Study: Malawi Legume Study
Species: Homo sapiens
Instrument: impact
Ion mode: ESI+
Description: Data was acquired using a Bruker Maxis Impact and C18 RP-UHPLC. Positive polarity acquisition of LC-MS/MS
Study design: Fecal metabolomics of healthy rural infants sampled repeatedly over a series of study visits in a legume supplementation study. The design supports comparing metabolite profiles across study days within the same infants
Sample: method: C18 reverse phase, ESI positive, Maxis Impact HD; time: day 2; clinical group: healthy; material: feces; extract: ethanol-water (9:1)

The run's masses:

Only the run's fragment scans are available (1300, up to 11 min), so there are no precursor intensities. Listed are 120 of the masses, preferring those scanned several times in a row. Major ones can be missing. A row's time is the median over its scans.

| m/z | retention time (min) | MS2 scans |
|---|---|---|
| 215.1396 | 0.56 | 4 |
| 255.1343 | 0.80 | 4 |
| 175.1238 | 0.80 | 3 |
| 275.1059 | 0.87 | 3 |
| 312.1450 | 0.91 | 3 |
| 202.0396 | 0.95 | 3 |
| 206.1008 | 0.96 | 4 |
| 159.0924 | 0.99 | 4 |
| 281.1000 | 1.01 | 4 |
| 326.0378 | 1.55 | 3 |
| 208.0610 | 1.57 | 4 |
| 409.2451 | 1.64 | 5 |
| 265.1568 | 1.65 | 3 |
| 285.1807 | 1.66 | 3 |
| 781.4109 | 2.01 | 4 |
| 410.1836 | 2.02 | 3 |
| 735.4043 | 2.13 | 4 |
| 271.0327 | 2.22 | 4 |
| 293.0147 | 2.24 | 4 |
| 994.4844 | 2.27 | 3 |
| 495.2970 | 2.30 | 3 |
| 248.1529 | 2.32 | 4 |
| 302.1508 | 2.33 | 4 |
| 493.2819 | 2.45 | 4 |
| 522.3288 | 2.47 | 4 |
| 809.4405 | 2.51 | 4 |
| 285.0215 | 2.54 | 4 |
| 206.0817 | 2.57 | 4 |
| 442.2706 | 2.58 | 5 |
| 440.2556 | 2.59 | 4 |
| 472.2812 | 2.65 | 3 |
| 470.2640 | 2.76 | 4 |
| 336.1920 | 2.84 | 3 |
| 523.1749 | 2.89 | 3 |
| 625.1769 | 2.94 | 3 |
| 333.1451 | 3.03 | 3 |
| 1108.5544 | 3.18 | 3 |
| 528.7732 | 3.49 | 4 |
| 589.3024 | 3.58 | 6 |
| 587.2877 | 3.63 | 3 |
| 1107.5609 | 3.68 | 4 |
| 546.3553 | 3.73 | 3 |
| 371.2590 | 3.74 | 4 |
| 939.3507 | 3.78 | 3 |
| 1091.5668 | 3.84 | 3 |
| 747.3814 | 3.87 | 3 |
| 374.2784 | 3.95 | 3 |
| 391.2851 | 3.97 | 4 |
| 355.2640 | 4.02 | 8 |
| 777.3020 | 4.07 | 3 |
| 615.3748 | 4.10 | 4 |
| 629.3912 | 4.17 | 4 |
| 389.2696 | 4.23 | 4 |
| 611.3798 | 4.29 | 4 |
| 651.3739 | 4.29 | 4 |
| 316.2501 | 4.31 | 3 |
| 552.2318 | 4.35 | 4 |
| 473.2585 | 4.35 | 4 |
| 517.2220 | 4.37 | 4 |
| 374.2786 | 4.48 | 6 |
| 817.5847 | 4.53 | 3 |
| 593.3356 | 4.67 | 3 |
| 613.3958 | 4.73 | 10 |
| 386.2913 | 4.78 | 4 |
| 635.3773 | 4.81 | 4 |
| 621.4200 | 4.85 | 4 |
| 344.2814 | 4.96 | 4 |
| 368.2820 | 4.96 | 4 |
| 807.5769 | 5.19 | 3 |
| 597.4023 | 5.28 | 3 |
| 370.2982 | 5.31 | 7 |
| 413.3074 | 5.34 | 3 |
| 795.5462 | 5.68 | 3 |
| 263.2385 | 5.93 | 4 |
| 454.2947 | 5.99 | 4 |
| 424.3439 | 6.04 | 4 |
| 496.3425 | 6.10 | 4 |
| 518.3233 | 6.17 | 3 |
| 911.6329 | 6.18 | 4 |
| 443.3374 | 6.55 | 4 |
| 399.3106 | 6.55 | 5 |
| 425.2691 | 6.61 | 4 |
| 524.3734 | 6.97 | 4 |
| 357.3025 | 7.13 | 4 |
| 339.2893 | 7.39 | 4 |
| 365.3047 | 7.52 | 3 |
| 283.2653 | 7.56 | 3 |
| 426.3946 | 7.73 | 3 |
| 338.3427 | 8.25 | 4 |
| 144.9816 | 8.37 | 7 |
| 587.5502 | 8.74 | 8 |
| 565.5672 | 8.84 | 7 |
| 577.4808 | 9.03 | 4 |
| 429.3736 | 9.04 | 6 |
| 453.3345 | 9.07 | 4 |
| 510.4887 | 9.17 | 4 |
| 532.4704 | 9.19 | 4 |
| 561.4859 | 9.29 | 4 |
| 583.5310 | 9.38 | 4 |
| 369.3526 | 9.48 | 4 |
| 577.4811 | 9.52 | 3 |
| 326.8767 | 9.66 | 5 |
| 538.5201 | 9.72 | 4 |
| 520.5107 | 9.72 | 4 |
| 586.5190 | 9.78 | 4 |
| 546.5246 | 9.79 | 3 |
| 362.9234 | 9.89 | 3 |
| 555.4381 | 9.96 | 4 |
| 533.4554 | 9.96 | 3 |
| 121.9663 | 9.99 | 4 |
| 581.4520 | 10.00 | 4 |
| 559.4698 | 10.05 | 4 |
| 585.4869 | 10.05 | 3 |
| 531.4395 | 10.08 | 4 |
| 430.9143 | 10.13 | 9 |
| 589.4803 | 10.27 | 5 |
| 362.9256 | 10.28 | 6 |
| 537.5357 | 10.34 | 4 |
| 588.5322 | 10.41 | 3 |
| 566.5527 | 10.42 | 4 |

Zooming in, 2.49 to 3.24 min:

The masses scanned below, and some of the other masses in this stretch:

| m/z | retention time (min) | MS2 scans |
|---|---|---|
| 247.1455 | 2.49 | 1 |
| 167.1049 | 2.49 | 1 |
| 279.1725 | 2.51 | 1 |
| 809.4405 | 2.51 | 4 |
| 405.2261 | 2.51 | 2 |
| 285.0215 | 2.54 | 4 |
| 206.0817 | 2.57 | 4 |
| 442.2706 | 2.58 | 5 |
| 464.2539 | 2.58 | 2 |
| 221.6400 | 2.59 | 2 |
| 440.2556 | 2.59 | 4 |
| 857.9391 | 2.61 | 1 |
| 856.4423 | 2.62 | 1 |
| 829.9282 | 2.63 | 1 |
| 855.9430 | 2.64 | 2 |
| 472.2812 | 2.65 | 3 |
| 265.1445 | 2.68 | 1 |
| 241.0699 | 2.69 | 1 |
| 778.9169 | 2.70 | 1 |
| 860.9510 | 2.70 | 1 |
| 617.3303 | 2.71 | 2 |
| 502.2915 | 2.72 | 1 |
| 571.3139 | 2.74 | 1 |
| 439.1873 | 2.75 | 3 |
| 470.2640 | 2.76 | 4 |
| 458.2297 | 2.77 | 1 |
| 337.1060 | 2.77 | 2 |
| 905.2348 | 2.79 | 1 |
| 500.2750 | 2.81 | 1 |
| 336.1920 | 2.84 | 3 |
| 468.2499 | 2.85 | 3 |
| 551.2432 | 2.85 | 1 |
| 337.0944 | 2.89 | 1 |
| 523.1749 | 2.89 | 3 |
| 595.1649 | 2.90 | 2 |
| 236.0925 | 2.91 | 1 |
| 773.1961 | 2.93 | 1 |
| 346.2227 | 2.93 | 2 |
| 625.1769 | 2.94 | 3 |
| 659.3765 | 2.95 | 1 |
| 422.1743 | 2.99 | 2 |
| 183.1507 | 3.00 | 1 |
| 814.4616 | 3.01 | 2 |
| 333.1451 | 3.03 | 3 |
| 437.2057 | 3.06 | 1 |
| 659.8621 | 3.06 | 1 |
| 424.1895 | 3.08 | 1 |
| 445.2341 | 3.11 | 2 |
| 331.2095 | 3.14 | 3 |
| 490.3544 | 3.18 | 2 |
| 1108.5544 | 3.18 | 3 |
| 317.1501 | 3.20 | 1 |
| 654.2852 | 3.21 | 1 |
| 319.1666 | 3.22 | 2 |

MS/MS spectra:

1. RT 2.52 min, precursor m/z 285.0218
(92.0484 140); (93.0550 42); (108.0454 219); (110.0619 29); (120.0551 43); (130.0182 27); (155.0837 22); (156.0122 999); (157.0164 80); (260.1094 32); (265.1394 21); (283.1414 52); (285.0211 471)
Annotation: [M+H]+ of C10H9ClN4O2S; best candidate, uncertain: Sulfachloropyridazine, Nc1ccc(S(=O)(=O)Nc2ccc(Cl)nn2)cc1. A better scan would help confirm this.
Possible structures for C10H9ClN4O2S [M+H]+ (probability):
  0.54 Sulfachloropyridazine, Nc1ccc(S(=O)(=O)Nc2ccc(Cl)nn2)cc1
  0.28 Sulfaclozine, Nc1ccc(S(=O)(=O)Nc2cncc(Cl)n2)cc1
  0.03 sulfachlorpyrazine, Nc1ccc(S(=O)(=O)Nc2cnc(Cl)cn2)cc1
  0.15 other
Peaks:
  108.0454: C6H6NO+ (C4H4ClN3OS lost)
  156.0122: C6H6NO2S+ (C4H4ClN3 lost)
  285.0211: C10H10ClN4O2S+ (precursor)

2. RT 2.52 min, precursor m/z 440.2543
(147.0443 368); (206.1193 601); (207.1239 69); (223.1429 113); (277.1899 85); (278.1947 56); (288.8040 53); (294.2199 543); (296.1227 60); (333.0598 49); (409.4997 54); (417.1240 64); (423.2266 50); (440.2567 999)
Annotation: Likely formula C25H33N3O4 ([M+H]+, ion C25H34N3O4+). A better scan would help confirm this.
Possible structures for C25H33N3O4 [M+H]+ (probability):
  0.18 O=C(C=Cc1ccc(O)cc1)NCCCCNCCCNC(=O)CCc1ccc(O)cc1 (in silico)
  0.82 other
Peaks:
  147.0443: C9H7O2+
  206.1193: C12H16NO2+
  440.2567: C25H34N3O4+ (precursor)

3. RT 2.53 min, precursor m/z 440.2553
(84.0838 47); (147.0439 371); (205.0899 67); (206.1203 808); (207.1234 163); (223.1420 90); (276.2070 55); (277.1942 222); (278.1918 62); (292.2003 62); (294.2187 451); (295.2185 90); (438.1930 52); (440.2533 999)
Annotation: The ion is C25H34N3O4+. A better scan would help confirm this.

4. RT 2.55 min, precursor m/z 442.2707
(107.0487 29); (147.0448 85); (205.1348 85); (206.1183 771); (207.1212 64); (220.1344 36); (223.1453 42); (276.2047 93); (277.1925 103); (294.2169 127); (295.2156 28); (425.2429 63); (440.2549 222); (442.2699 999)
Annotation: Likely formula C25H35N3O4 ([M+H]+, ion C25H36N3O4+).
Possible structures for C25H35N3O4 [M+H]+ (probability):
  0.11 NCCCCN(CCCNC(=O)CCc1ccc(O)cc1)C(=O)CCc1ccc(O)cc1 (in silico)
  0.05 O=C(CCc1ccc(O)cc1)NCCCCNCCCNC(=O)CCc1ccc(O)cc1 (in silico)
  0.84 other
Peaks:
  147.0448: C9H7O2+
  205.1348: C12H17N2O+
  206.1183: C12H16NO2+
  220.1344: C13H18NO2+
  223.1453: C12H19N2O2+
  277.1925: C16H25N2O2+ (C9H11NO2 lost)
  425.2429: C25H33N2O4+ (NH3 lost)
  442.2699: C25H36N3O4+ (precursor)

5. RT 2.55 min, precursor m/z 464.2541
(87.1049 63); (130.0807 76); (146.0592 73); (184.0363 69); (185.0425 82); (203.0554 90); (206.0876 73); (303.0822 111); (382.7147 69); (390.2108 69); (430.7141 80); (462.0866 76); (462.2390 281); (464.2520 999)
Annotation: Appears at about the same time as scan 4, and together they fit one molecule, C25H35N3O4, as [M+H]+ there and [M+Na]+ here. The ion is then C25H35N3NaO4+.

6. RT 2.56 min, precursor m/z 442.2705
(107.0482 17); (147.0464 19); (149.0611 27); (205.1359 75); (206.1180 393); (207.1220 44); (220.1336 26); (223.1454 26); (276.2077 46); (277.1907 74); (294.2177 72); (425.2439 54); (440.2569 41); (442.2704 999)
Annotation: Likely formula C25H35N3O4 ([M+H]+, ion C25H36N3O4+). Likely class: Phenols.
Possible structures for C25H35N3O4 [M+H]+ (probability):
  0.11 NCCCCN(CCCNC(=O)CCc1ccc(O)cc1)C(=O)CCc1ccc(O)cc1 (in silico)
  0.05 O=C(CCc1ccc(O)cc1)NCCCCNCCCNC(=O)CCc1ccc(O)cc1 (in silico)
  0.84 other
Peaks:
  149.0611: C9H9O2+
  206.1180: C12H16NO2+
  220.1336: C13H18NO2+
  223.1454: C12H19N2O2+
  276.2077: C16H26N3O+ (C9H10O3 lost)
  277.1907: C16H25N2O2+ (C9H11NO2 lost)
  294.2177: C16H28N3O2+ (C9H8O2 lost)
  425.2439: C25H33N2O4+ (NH3 lost)
  442.2704: C25H36N3O4+ (precursor)

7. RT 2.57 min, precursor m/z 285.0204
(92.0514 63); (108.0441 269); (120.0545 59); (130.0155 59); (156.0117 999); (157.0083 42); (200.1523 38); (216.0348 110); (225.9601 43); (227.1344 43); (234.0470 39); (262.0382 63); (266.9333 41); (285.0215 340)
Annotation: [M+H]+ of C10H9ClN4O2S; best candidate, uncertain: Sulfachloropyridazine, Nc1ccc(S(=O)(=O)Nc2ccc(Cl)nn2)cc1.
Possible structures for C10H9ClN4O2S [M+H]+ (probability):
  0.56 Sulfachloropyridazine, Nc1ccc(S(=O)(=O)Nc2ccc(Cl)nn2)cc1
  0.28 Sulfaclozine, Nc1ccc(S(=O)(=O)Nc2cncc(Cl)n2)cc1
  0.16 other
Peaks:
  108.0441: C6H6NO+ (C4H4ClN3OS lost)
  156.0117: C6H6NO2S+ (C4H4ClN3 lost)
  285.0215: C10H10ClN4O2S+ (precursor)

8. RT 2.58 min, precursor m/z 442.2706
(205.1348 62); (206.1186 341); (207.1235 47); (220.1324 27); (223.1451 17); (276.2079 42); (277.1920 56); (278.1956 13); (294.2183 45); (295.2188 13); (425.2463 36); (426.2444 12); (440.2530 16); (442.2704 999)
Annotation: Likely formula C25H35N3O4 ([M+H]+, ion C25H36N3O4+). Likely class: Phenols.
Possible structures for C25H35N3O4 [M+H]+ (probability):
  0.11 NCCCCN(CCCNC(=O)CCc1ccc(O)cc1)C(=O)CCc1ccc(O)cc1 (in silico)
  0.05 O=C(CCc1ccc(O)cc1)NCCCCNCCCNC(=O)CCc1ccc(O)cc1 (in silico)
  0.84 other
Peaks:
  205.1348: C12H17N2O+
  206.1186: C12H16NO2+
  223.1451: C12H19N2O2+
  276.2079: C16H26N3O+ (C9H10O3 lost)
  277.1920: C16H25N2O2+ (C9H11NO2 lost)
  294.2183: C16H28N3O2+ (C9H8O2 lost)
  425.2463: C25H33N2O4+ (NH3 lost)
  442.2704: C25H36N3O4+ (precursor)

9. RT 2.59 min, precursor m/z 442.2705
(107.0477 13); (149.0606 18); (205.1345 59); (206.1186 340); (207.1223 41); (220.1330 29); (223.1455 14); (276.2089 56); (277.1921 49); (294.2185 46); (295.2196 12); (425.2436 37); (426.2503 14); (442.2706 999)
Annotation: Likely formula C25H35N3O4 ([M+H]+, ion C25H36N3O4+).
Possible structures for C25H35N3O4 [M+H]+ (probability):
  0.11 NCCCCN(CCCNC(=O)CCc1ccc(O)cc1)C(=O)CCc1ccc(O)cc1 (in silico)
  0.05 O=C(CCc1ccc(O)cc1)NCCCCNCCCNC(=O)CCc1ccc(O)cc1 (in silico)
  0.84 other
Peaks:
  149.0606: C9H9O2+
  205.1345: C12H17N2O+
  206.1186: C12H16NO2+
  220.1330: C13H18NO2+
  223.1455: C12H19N2O2+
  276.2089: C16H26N3O+ (C9H10O3 lost)
  277.1921: C16H25N2O2+ (C9H11NO2 lost)
  294.2185: C16H28N3O2+ (C9H8O2 lost)
  425.2436: C25H33N2O4+ (NH3 lost)
  442.2706: C25H36N3O4+ (precursor)

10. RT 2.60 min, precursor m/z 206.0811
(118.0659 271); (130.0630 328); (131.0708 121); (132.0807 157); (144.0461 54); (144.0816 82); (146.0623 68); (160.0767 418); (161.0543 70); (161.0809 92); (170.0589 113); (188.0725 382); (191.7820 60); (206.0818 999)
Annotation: The ion is C11H12NO3+. A better scan would help confirm this.

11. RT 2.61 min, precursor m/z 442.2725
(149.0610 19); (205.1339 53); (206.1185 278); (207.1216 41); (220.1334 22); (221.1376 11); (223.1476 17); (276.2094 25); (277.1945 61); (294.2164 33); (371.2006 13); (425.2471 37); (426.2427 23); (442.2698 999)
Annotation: Likely formula C25H35N3O4 ([M+H]+, ion C25H36N3O4+). Likely class: Phenols.
Possible structures for C25H35N3O4 [M+H]+ (probability):
  0.11 NCCCCN(CCCNC(=O)CCc1ccc(O)cc1)C(=O)CCc1ccc(O)cc1 (in silico)
  0.05 O=C(CCc1ccc(O)cc1)NCCCCNCCCNC(=O)CCc1ccc(O)cc1 (in silico)
  0.84 other
Peaks:
  149.0610: C9H9O2+
  205.1339: C12H17N2O+
  206.1185: C12H16NO2+
  220.1334: C13H18NO2+
  277.1945: C21H25+ (C4H11N3O4 lost)
  425.2471: C25H33N2O4+ (NH3 lost)
  426.2427: C24H32N3O4+ (CH4 lost)

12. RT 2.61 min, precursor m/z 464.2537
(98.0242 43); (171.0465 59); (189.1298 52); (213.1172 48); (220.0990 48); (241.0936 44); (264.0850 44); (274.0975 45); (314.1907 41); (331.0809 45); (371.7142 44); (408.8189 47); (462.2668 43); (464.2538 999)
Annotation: Appears at about the same time as scan 4, and the two masses fit one molecule, C25H35N3O4, as [M+H]+ there and [M+Na]+ here. That would make the ion C25H35N3NaO4+.

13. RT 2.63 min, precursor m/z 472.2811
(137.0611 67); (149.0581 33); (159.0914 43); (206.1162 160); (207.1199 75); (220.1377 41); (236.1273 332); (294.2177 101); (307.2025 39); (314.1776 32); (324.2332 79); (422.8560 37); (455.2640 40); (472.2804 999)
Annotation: The ion is C26H38N3O5+. A better scan would help confirm this.

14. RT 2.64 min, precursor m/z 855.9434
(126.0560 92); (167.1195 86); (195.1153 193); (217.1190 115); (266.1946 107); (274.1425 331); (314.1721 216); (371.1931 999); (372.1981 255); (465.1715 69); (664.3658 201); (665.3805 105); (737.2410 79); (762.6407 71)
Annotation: Fragments with one fitting formula: 167.1195 C9H15N2O+, 126.0560 C6H8NO2+.

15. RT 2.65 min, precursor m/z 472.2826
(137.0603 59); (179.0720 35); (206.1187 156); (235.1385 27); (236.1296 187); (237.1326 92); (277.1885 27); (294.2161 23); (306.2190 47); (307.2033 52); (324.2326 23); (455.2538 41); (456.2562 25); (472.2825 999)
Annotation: Tentative composition C26H38N3O5+.
Possible structures for C26H37N3O5 [M+H]+ (probability):
  0.07 COc1cc(CCC(=O)NCCCN(CCCCN)C(=O)CCc2ccc(O)cc2)ccc1O (in silico)
  0.03 COc1cc(CCC(=O)NCCCCNCCCNC(=O)CCc2ccc(O)cc2)ccc1O (in silico)
  0.90 other
Peaks:
  137.0603: C8H9O2+
  179.0720: C10H11O3+
  206.1187: C12H16NO2+
  236.1296: C13H18NO3+
  306.2190: C17H28N3O2+ (C9H10O3 lost)
  307.2033: C17H27N2O3+ (C9H11NO2 lost)
  324.2326: C22H30NO+ (C4H8N2O4 lost)
  455.2538: C26H35N2O5+ (NH3 lost)
  472.2825: C26H38N3O5+ (precursor)

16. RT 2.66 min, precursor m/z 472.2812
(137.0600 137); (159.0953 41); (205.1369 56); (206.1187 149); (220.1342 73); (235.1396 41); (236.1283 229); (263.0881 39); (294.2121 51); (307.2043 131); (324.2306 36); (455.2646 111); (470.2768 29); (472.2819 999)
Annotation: Tentative composition C26H38N3O5+. A better scan would help confirm this.
Peaks:
  137.0600: C8H9O2+
  206.1187: C12H16NO2+
  220.1342: C13H18NO2+
  236.1283: C13H18NO3+
  307.2043: C17H27N2O3+ (C9H11NO2 lost)
  472.2819: C26H38N3O5+ (precursor)

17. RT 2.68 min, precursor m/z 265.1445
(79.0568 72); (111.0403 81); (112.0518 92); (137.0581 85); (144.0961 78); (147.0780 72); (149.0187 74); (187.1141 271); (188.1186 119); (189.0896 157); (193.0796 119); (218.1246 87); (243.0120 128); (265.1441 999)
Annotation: Tentative composition C15H21O4+.

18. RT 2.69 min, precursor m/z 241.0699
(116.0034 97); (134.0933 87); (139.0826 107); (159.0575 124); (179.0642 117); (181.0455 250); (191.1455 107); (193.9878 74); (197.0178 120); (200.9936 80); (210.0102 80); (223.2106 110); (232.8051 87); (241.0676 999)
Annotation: Tentative composition C9H14NaO6+. A better scan would help confirm this.

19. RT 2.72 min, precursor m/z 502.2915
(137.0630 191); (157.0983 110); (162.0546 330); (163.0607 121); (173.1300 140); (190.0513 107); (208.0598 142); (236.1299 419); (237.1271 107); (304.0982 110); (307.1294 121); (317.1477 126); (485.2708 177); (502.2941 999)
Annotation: Tentative composition C27H40N3O6+. A better scan would help confirm this.

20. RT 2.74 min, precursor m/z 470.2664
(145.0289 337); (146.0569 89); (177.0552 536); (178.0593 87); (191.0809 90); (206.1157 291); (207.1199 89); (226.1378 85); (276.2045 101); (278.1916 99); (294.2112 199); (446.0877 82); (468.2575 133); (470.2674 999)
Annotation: Likely formula C26H35N3O5 ([M+H]+, ion C26H36N3O5+). A better scan would help confirm this.
Peaks:
  145.0289: C9H5O2+
  146.0569: C4H8N3O3+
  177.0552: C10H9O3+
  278.1916: C20H24N+ (C6H12N2O5 lost)
  294.2112: C20H26N2+•
  470.2674: C26H36N3O5+ (precursor)

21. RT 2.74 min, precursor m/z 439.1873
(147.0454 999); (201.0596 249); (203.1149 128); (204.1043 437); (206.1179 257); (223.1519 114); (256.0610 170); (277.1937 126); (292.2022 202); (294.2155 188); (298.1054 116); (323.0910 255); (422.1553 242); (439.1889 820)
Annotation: Tentative composition C24H27N2O6+. A better scan would help confirm this.

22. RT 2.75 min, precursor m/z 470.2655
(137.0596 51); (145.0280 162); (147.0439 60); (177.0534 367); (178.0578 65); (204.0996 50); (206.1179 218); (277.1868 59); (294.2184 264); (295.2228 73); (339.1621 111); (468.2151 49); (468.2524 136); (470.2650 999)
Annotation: Tentative composition C26H36N3O5+.
Peaks:
  137.0596: C8H9O2+
  147.0439: C9H7O2+
  177.0534: C8H7N3O2+•
  204.0996: C7H14N3O4+
  206.1179: C12H16NO2+
  294.2184: C16H28N3O2+ (C10H8O3 lost)
  339.1621: C21H23O4+ (C5H13N3O lost)
  470.2650: C26H36N3O5+ (precursor)

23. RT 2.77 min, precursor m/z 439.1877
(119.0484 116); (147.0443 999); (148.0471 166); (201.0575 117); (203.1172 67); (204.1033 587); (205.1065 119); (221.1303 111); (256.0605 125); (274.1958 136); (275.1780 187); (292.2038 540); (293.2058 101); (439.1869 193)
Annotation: Likely formula C24H26N2O6 ([M+H]+, ion C24H27N2O6+). A better scan would help confirm this.
Peaks:
  147.0443: C9H7O2+
  204.1033: C12H14NO2+
  221.1303: C12H17N2O2+
  256.0605: C14H10NO4+ (C10H17NO2 lost)
  275.1780: C16H23N2O2+ (C8H4O4 lost)
  439.1869: C24H27N2O6+ (precursor)

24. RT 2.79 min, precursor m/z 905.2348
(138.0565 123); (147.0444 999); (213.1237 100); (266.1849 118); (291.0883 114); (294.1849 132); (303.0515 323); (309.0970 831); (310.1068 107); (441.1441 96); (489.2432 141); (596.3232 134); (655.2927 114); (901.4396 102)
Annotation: Likely formula C41H44O23 ([M+H]+, ion C41H45O23+).
Peaks:
  147.0444: C9H7O2+
  291.0883: C15H15O6+
  294.1849: C17H26O4+•
  303.0515: C15H11O7+
  309.0970: C15H17O7+
  310.1068: C15H18O7+•
  489.2432: C34H33O3+

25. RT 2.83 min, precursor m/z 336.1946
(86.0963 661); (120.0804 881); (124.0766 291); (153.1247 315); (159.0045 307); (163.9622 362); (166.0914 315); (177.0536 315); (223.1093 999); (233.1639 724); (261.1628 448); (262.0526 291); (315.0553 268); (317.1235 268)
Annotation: Tentative composition C17H26N3O4+. A better scan would help confirm this.

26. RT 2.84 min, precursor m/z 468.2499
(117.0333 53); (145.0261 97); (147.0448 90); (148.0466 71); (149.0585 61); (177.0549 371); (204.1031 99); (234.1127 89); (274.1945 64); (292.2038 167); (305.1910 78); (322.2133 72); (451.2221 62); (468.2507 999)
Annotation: Likely formula C26H33N3O5 ([M+H]+, ion C26H34N3O5+).
Possible structures for C26H33N3O5 [M+H]+ (probability):
  0.09 COc1cc(C=CC(=O)N(CCCN)CCCCNC(=O)C=Cc2ccc(O)cc2)ccc1O
  0.08 COc1cc(C=CC(=O)NCCCCN(CCCN)C(=O)C=Cc2ccc(O)cc2)ccc1O
  0.07 COc1cc(C=CC(=O)N(CCCCN)CCCNC(=O)C=Cc2ccc(O)cc2)ccc1O
  0.06 COc1cc(C=CC(=O)NCCCCNCCCNC(=O)C=Cc2ccc(O)cc2)ccc1O
  0.04 COc1cc(C=CC(=O)NCCCN(CCCCN)C(=O)C=Cc2ccc(O)cc2)ccc1O
  0.66 other
Peaks:
  117.0333: C8H5O+
  147.0448: C9H7O2+
  149.0585: C7H7N3O+•
  177.0549: C10H9O3+
  204.1031: C12H14NO2+
  234.1127: C13H16NO3+
  274.1945: C18H26O2+•
  292.2038: C16H26N3O2+ (C10H8O3 lost)
  305.1910: C22H25O+ (C4H9N3O4 lost)
  322.2133: C17H28N3O3+ (C9H6O2 lost)
  451.2221: C26H31N2O5+ (NH3 lost)
  468.2507: C26H34N3O5+ (precursor)

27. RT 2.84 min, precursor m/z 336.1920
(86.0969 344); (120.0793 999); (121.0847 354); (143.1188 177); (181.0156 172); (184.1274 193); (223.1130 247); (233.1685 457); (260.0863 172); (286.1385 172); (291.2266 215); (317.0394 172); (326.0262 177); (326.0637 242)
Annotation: Tentative composition C17H26N3O4+.

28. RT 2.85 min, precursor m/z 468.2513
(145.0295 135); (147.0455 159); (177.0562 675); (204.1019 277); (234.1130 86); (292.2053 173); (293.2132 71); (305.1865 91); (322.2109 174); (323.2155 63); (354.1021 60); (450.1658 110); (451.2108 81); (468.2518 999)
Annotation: Likely formula C26H33N3O5 ([M+H]+, ion C26H34N3O5+).
Possible structures for C26H33N3O5 [M+H]+ (probability):
  0.19 COc1cc(C=CC(=O)NCCCCNCCCNC(=O)C=Cc2ccc(O)cc2)ccc1O
  0.06 COc1cc(C=CC(=O)NCCCNCCCCNC(=O)C=Cc2ccc(O)cc2)ccc1O
  0.06 COc1cc(C=CC(=O)N(CCCN)CCCCNC(=O)C=Cc2ccc(O)cc2)ccc1O
  0.05 COc1cc(C=CC(=O)NCCCCNCCCNC(=O)C=Cc2cccc(O)c2)ccc1O (in silico)
  0.04 COc1cc(C=CC(=O)N(CCCCN)CCCNC(=O)C=Cc2ccc(O)cc2)ccc1O
  0.60 other
Peaks:
  145.0295: C9H5O2+
  147.0455: C9H7O2+
  177.0562: C10H9O3+
  204.1019: C12H14NO2+
  234.1130: C13H16NO3+
  292.2053: C18H28O3+•
  293.2132: C18H29O3+ (C8H5N3O2 lost)
  305.1865: C17H25N2O3+ (C9H9NO2 lost)
  468.2518: C26H34N3O5+ (precursor)

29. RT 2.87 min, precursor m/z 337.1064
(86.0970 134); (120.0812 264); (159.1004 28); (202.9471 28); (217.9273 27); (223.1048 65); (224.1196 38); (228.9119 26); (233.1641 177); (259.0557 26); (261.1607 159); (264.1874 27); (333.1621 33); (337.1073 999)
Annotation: Fragments with one fitting formula: 120.0812 C8H10N+, 86.0970 C5H12N+. Commonly read as 120.0812 (phenylalanine immonium), 86.0970 (leucine or isoleucine immonium), though other structures fit.

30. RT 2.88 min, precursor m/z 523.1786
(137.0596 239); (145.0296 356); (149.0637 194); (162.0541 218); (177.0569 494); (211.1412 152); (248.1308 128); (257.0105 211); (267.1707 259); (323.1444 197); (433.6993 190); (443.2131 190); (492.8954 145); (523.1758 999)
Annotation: Likely formula C24H30N2O9S ([M+H]+, ion C24H31N2O9S+). A better scan would help confirm this.
Possible structures for C24H30N2O9S [M+H]+ (probability):
  0.13 COc1cc(CCC(=O)NCCCCNC(=O)C=Cc2ccc(OS(=O)(=O)O)c(OC)c2)ccc1O (in silico)
  0.87 other
Peaks:
  137.0596: C8H9O2+
  145.0296: C9H5O2+
  149.0637: C6H13O2S+
  177.0569: C13H7N+•
  248.1308: C17H16N2+•
  267.1707: C14H23N2O3+
  523.1758: C24H31N2O9S+ (precursor)

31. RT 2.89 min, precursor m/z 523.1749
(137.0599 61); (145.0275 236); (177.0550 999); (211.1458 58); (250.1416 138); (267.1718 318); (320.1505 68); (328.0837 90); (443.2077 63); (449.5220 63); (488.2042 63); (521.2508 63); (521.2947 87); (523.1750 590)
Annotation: Likely formula C24H30N2O9S ([M+H]+, ion C24H31N2O9S+). Likely class: Cinnamic acids and derivatives. A better scan would help confirm this.
Possible structures for C24H30N2O9S [M+H]+ (probability):
  0.15 COc1cc(CCC(=O)NCCCCNC(=O)C=Cc2ccc(OS(=O)(=O)O)c(OC)c2)ccc1O (in silico)
  0.85 other
Peaks:
  137.0599: C8H9O2+
  177.0550: C10H9O3+
  211.1458: C11H19N2O2+
  267.1718: C14H23N2O3+
  320.1505: C17H22NO5+
  328.0837: C17H14NO6+ (C7H17NO3S lost)
  523.1750: C24H31N2O9S+ (precursor)

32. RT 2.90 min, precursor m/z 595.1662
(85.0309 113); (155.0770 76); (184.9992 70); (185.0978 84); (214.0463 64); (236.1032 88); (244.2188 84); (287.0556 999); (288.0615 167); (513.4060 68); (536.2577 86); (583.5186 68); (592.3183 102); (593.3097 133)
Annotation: [M]+ of C27H31O15; a weak lead is Cyanidin-3-O-rutinoside, CC1OC(OCC2OC(Oc3cc4c(O)cc(O)cc4[o+]c3-c3ccc(O)c(O)c3)C(O)C(O)C2O)C(O)C(O)C1O or something close to it.
Possible structures (probability):
  0.36 Cyanidin-3-O-rutinoside, CC1OC(OCC2OC(Oc3cc4c(O)cc(O)cc4[o+]c3-c3ccc(O)c(O)c3)C(O)C(O)C2O)C(O)C(O)C1O as [M]+
  0.04 Veronicastroside, CC1OC(OC2C(Oc3cc(O)c4c(=O)cc(-c5ccc(O)c(O)c5)oc4c3)OC(CO)C(O)C2O)C(O)C(O)C1O as [M+H]+
  0.03 kaempferol-3-O-rutinoside, CC1OC(OCC2OC(Oc3c(-c4ccc(O)cc4)oc4cc(O)cc(O)c4c3=O)C(O)C(O)C2O)C(O)C(O)C1O as [M+H]+
  0.57 other
Peaks:
  185.0978: C13H13O+
  287.0556: C15H11O6+

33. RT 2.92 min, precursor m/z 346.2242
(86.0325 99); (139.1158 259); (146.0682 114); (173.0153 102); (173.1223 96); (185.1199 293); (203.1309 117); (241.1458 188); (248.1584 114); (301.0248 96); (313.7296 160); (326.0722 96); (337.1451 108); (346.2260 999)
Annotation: The ion is C17H32NO6+. A better scan would help confirm this.

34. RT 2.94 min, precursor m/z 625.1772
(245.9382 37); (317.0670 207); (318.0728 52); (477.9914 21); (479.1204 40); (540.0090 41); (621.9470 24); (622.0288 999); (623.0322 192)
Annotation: The ion is C28H33O16+. Much of the strong signal is not assigned to this ion.

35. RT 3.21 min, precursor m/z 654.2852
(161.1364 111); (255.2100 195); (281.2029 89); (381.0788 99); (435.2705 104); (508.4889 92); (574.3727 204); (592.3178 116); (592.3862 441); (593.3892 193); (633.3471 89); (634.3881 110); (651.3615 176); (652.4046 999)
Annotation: Unknown.

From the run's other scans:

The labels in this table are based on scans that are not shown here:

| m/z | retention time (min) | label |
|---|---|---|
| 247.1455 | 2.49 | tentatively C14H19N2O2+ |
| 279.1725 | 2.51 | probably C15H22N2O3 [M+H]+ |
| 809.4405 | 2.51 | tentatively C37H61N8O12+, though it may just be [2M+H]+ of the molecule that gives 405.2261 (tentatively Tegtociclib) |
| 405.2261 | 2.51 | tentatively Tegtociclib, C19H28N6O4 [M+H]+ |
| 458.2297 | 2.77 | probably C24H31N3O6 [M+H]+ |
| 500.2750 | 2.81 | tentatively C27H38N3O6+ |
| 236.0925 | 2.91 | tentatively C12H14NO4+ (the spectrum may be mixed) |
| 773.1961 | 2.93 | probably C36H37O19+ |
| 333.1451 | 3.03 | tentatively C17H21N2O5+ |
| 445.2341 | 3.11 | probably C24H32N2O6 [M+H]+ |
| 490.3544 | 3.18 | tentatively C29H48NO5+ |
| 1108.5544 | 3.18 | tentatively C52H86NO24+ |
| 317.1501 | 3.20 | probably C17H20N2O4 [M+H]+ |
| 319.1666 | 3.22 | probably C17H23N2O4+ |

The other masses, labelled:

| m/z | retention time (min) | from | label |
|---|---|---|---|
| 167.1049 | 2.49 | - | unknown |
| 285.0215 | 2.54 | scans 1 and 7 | tentatively Sulfachloropyridazine, C10H9ClN4O2S [M+H]+, often an added standard |
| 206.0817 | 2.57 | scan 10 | probably C11H12NO3+ |
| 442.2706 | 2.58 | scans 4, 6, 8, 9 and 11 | probably C25H35N3O4 [M+H]+ |
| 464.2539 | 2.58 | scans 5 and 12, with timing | probably [M+Na]+ of the molecule that gives 442.2706 (C25H35N3O4) |
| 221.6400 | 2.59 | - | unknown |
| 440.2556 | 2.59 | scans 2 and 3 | probably C25H33N3O4 [M+H]+ |
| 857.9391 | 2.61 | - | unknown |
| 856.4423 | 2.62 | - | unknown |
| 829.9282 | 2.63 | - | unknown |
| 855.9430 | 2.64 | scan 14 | unknown |
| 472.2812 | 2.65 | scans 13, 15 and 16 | probably C26H38N3O5+ |
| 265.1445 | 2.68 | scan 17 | tentatively C15H21O4+ |
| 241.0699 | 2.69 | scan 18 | tentatively C9H14NaO6+ |
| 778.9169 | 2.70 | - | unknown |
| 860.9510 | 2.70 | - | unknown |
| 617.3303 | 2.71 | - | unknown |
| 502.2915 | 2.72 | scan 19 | tentatively C27H40N3O6+ |
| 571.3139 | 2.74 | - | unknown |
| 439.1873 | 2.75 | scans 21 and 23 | probably C24H26N2O6 [M+H]+ |
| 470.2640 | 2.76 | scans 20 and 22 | probably C26H35N3O5 [M+H]+ |
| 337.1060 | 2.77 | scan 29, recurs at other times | unknown (perhaps background, or a peak's tail) |
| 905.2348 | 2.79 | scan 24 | probably C41H44O23 [M+H]+ |
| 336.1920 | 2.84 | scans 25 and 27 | tentatively C17H26N3O4+ |
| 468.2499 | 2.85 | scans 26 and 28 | probably C26H33N3O5 [M+H]+ |
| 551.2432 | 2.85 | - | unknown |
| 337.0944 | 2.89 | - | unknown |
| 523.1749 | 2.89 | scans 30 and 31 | probably C24H30N2O9S [M+H]+ |
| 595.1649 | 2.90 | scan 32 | tentatively Cyanidin-3-O-rutinoside or an isomer, C27H31O15 [M]+ |
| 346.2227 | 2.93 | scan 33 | probably C17H32NO6+ |
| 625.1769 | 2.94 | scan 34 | probably C28H33O16+ (the spectrum may be mixed) |
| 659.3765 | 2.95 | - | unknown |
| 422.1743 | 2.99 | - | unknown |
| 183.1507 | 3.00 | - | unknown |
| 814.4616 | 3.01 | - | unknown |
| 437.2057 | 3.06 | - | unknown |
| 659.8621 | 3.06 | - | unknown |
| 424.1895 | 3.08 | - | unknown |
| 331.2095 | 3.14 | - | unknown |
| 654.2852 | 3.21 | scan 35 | unknown |

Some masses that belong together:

- At 2.58 min, 2 masses probably come from one molecule, C25H35N3O4: 442.2706 [M+H]+ and 464.2539 [M+Na]+.